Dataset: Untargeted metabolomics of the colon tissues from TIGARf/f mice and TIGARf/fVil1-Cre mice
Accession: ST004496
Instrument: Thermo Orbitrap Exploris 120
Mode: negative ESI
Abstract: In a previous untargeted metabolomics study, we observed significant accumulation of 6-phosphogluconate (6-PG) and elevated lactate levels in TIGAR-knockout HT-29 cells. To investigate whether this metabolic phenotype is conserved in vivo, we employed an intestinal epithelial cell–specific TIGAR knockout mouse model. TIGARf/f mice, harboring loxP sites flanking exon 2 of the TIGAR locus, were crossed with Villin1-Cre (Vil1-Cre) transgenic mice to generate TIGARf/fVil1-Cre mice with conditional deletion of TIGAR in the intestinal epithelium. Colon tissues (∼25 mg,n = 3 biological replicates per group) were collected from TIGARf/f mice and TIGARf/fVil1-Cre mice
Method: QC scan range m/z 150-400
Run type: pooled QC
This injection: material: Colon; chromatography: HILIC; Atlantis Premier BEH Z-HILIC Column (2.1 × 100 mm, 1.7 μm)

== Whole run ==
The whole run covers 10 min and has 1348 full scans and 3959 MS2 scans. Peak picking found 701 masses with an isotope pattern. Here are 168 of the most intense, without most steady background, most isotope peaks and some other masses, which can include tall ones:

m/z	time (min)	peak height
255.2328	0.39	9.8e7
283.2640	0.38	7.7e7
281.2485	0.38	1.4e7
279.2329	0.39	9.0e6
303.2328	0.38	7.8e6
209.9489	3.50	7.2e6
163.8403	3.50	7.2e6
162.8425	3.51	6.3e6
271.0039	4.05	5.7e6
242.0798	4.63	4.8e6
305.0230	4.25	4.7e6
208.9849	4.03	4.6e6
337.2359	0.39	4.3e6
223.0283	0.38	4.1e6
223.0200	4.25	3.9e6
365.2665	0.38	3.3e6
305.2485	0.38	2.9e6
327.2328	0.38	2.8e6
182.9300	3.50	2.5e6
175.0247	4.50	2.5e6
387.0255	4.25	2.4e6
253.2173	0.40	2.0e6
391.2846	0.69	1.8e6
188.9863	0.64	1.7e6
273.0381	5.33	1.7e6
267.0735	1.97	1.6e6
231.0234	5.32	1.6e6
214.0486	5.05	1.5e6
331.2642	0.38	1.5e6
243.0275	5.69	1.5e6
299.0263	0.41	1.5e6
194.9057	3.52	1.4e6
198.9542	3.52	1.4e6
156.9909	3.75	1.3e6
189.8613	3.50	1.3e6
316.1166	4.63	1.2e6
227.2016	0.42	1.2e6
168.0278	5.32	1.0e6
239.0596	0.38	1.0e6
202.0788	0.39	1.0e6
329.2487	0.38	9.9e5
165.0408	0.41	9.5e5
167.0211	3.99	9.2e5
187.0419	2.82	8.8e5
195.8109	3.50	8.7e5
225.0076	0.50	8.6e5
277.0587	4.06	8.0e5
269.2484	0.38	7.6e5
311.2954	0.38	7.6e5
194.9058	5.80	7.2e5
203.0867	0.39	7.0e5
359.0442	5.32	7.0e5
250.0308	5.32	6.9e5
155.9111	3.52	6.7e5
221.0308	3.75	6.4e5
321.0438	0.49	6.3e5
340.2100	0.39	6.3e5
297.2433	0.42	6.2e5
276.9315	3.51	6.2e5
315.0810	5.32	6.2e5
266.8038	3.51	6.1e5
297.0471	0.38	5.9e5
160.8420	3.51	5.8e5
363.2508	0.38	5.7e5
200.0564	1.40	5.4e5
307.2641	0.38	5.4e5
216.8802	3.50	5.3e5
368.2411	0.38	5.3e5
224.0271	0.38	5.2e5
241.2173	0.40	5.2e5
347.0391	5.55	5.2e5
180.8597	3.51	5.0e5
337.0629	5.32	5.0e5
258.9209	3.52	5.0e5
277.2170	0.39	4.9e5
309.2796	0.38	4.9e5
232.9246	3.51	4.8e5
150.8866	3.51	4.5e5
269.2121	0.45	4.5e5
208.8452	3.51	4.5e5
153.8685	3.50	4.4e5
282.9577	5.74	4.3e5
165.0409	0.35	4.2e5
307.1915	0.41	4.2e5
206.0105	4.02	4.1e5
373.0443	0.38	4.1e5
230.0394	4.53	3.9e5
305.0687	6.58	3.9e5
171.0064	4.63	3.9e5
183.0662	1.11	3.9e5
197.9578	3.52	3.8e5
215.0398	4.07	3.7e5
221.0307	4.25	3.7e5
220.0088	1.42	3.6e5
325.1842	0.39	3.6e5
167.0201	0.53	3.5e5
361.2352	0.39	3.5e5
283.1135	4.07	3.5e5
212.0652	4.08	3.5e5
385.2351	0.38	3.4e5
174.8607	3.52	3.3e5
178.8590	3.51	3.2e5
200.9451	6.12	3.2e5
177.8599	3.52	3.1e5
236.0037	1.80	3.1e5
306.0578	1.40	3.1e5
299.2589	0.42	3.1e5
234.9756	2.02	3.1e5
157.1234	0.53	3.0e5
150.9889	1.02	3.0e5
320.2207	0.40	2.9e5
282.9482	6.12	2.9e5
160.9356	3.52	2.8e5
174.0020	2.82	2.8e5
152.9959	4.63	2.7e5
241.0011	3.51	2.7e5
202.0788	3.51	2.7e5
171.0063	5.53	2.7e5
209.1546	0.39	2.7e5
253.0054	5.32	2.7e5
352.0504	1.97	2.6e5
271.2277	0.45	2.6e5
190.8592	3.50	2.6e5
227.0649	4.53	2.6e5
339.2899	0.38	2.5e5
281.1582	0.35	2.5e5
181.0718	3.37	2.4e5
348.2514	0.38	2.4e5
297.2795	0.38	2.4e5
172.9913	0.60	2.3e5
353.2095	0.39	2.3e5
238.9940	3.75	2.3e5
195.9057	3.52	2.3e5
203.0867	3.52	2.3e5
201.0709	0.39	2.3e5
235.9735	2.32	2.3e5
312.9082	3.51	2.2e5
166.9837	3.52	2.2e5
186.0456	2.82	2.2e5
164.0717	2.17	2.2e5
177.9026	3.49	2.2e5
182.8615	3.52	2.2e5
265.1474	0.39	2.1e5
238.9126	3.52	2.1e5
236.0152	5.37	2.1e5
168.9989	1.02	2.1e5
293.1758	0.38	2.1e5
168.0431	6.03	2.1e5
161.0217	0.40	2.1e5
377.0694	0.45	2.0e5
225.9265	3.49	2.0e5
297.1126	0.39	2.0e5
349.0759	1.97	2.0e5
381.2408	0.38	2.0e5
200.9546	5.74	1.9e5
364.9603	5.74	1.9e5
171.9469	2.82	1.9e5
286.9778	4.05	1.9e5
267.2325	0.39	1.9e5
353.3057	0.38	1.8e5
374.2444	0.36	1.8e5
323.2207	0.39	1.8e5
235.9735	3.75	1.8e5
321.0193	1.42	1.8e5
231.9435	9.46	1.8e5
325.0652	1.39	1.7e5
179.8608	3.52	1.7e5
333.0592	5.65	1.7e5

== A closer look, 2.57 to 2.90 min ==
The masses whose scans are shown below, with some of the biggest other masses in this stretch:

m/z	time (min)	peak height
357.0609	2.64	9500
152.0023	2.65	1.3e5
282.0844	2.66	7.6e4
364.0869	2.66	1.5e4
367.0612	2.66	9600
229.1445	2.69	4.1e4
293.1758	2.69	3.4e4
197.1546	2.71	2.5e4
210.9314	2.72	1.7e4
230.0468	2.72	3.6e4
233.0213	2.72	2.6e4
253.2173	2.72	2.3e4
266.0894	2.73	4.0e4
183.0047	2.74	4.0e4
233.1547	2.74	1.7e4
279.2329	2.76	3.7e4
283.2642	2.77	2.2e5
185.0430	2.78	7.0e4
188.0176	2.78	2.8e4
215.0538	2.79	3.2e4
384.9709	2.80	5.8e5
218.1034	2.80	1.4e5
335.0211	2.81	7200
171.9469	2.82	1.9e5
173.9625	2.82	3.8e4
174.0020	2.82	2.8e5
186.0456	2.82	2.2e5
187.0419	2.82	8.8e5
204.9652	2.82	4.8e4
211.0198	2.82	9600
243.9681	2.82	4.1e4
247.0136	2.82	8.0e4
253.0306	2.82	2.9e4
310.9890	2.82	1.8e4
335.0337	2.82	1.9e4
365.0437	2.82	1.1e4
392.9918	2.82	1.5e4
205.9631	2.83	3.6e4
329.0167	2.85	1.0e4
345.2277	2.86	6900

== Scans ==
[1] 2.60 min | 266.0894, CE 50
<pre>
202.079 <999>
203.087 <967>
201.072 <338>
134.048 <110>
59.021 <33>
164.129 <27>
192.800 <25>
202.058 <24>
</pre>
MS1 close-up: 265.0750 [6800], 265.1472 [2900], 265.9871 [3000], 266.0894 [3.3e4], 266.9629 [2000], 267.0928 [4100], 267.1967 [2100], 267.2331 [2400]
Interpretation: Ion formula probably C10H12N5O4-. Much of the strong signal is not assigned to this ion.

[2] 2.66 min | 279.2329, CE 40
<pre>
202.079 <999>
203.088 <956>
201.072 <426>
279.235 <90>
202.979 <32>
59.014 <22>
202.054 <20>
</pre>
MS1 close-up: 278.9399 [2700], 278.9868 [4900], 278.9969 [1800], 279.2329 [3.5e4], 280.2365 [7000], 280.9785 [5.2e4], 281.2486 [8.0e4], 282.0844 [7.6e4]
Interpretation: Ion formula probably C18H31O2-. Much of the strong signal is not assigned to this ion.

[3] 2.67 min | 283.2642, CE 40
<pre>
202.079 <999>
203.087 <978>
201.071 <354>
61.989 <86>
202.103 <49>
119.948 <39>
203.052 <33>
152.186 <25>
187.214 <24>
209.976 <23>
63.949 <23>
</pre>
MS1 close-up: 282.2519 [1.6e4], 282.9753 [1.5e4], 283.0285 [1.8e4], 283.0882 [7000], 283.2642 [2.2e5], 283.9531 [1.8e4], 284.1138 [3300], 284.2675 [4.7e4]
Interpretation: The ion is C18H35O2-. Much of the strong signal is not assigned to this ion.

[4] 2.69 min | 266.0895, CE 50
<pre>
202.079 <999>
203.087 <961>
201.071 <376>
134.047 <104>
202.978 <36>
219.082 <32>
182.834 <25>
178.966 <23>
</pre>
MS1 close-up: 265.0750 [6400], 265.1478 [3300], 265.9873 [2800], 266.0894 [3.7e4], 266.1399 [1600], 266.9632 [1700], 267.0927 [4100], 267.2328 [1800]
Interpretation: Ion formula probably C10H12N5O4-. Much of the strong signal is not assigned to this ion.

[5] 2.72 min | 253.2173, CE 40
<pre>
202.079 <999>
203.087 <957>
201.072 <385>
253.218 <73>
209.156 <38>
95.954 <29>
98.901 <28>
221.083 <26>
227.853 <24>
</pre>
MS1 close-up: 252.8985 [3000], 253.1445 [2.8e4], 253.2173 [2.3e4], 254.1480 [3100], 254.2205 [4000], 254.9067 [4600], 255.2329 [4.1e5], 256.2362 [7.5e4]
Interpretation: Ion C16H29O2-, likely [M-H]- of C16H30O2; structure open. Much of the strong signal is not assigned to this ion. The spectrum may be mixed.

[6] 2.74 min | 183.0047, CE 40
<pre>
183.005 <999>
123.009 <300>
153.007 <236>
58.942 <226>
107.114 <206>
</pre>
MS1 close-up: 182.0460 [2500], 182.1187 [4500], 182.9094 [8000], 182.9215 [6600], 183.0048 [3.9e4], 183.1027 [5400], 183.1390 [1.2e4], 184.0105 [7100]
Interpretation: The ion is C6H3N2O5-.

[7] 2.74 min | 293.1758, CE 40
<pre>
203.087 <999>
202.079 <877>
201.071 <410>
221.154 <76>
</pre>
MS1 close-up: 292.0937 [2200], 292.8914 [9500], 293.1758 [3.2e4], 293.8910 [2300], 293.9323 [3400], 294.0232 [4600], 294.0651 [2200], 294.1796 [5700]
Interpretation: Ion formula probably C17H25O4-. Much of the strong signal is not assigned to this ion.

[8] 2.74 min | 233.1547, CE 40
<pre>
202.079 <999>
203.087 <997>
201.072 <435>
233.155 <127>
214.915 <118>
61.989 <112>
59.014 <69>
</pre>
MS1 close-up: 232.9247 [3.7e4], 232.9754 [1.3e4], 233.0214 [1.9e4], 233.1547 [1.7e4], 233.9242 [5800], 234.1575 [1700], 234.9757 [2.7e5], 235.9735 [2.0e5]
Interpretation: Ion formula probably C15H21O2-. Much of the strong signal is not assigned to this ion. The spectrum may be mixed.

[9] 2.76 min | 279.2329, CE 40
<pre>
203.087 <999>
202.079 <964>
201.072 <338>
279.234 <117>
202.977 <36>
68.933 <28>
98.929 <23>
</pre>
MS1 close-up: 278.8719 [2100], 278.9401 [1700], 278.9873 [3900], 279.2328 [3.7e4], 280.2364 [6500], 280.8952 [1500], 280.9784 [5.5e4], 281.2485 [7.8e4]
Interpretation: Ion formula probably C18H31O2-. Much of the strong signal is not assigned to this ion.

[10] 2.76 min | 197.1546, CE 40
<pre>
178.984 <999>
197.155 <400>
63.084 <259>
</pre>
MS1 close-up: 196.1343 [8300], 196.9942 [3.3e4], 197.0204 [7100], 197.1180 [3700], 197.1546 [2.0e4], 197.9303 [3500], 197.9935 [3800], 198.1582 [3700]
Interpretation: The ion is C12H21O2-. A better scan would help confirm this. Much of the strong signal is not assigned to this ion. The spectrum may be mixed.

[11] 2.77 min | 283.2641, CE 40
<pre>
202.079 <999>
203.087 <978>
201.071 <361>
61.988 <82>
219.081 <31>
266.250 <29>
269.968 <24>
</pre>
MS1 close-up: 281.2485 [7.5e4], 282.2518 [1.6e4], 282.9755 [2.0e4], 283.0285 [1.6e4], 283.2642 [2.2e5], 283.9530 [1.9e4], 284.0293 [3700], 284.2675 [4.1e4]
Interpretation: The ion is C18H35O2-. Much of the strong signal is not assigned to this ion.

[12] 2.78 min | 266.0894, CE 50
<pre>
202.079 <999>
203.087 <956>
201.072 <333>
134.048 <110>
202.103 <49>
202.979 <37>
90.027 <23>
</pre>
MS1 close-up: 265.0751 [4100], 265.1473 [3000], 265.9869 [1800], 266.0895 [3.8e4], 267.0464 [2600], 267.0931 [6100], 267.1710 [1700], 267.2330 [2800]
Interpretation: Ion formula probably C10H12N5O4-. Much of the strong signal is not assigned to this ion.

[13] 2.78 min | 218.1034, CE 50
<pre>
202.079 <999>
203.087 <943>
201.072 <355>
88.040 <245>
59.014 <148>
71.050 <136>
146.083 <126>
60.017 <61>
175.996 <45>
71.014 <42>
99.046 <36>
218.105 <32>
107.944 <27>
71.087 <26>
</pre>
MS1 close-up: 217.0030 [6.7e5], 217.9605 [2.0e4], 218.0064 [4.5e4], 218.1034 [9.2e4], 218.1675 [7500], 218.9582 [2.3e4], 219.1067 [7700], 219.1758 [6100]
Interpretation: The ion is C9H16NO5-. Much of the strong signal is not assigned to this ion.

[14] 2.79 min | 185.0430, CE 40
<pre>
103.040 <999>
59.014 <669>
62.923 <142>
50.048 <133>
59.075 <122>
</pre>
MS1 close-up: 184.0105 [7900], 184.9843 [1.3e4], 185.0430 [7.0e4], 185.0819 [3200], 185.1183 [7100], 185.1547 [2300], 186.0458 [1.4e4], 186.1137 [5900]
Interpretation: No confident match or formula.

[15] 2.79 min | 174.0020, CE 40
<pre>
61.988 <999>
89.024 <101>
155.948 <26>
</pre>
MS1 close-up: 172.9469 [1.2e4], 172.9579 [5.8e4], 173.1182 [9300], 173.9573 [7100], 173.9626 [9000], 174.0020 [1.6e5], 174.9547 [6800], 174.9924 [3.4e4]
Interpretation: Reads as inorganic or metal-containing ion.

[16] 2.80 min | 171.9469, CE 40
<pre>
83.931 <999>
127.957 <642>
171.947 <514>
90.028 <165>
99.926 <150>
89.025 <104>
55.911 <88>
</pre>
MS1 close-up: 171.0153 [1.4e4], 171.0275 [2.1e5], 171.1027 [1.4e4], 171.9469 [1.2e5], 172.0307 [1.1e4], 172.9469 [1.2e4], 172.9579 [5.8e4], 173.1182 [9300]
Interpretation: Reads as inorganic or metal-containing ion.

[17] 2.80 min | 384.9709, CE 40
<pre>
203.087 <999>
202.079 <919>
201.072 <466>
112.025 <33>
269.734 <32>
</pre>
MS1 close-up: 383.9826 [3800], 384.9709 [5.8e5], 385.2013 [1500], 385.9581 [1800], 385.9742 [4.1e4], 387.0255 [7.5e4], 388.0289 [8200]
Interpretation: Formula candidates: C16H11Cl2O5S- 0.17.

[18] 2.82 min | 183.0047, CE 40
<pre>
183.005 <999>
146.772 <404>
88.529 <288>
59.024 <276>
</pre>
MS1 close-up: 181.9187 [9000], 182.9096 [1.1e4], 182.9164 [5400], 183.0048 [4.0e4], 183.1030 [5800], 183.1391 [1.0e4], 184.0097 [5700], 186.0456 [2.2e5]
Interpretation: The ion is C6H3N2O5-. A better scan would help confirm this. The spectrum may be mixed.

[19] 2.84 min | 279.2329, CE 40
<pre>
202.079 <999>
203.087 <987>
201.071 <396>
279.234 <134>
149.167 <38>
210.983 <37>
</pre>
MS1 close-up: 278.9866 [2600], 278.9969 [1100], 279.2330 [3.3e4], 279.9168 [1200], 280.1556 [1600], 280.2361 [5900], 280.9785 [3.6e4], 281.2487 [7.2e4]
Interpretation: Ion formula probably C18H31O2-. Much of the strong signal is not assigned to this ion.

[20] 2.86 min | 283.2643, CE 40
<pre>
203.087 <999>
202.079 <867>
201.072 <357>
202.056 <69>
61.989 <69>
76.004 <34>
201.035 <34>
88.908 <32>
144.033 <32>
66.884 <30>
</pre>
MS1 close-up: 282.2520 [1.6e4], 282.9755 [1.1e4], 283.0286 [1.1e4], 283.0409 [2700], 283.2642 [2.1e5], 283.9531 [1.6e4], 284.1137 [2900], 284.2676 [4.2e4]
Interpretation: The ion is C18H35O2-. Much of the strong signal is not assigned to this ion.

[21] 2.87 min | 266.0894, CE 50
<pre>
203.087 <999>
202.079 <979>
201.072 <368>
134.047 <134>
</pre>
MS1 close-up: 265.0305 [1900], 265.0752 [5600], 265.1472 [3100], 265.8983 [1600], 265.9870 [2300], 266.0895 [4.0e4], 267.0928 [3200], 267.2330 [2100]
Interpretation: Ion formula probably C10H12N5O4-. Much of the strong signal is not assigned to this ion.

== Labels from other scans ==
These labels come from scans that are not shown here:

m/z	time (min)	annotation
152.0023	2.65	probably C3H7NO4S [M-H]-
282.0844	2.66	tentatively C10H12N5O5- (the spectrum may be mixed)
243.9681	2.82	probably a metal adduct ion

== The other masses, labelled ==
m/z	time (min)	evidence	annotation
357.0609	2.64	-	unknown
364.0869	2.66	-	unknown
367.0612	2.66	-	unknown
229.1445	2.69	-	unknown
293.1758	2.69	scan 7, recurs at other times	tentatively C17H25O4- (the spectrum may be mixed) (perhaps background, or a peak's tail)
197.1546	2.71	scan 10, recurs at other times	probably C12H21O2- (the spectrum may be mixed) (perhaps background, or a peak's tail)
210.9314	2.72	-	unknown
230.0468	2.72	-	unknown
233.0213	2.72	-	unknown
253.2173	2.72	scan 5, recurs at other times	probably C16H30O2 [M-H]- (the spectrum may be mixed) (perhaps background, or a peak's tail)
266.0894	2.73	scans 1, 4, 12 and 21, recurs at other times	tentatively C10H12N5O4- (the spectrum may be mixed) (perhaps background, or a peak's tail)
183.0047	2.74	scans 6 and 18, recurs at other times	probably C6H3N2O5- (perhaps background, or a peak's tail)
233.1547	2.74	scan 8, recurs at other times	tentatively C15H21O2- (the spectrum may be mixed) (perhaps background, or a peak's tail)
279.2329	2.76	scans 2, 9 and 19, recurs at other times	tentatively C18H31O2- (the spectrum may be mixed) (perhaps background, or a peak's tail)
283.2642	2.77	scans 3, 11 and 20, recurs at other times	probably C18H35O2- (the spectrum may be mixed) (perhaps background, or a peak's tail)
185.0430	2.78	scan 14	unknown
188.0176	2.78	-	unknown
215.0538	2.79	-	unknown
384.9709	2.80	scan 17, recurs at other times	unknown (perhaps background, or a peak's tail)
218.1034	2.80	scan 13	probably C9H16NO5- (the spectrum may be mixed)
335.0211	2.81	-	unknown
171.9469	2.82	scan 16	probably an inorganic or metal-containing ion
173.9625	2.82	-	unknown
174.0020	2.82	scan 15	probably an inorganic or metal-containing ion
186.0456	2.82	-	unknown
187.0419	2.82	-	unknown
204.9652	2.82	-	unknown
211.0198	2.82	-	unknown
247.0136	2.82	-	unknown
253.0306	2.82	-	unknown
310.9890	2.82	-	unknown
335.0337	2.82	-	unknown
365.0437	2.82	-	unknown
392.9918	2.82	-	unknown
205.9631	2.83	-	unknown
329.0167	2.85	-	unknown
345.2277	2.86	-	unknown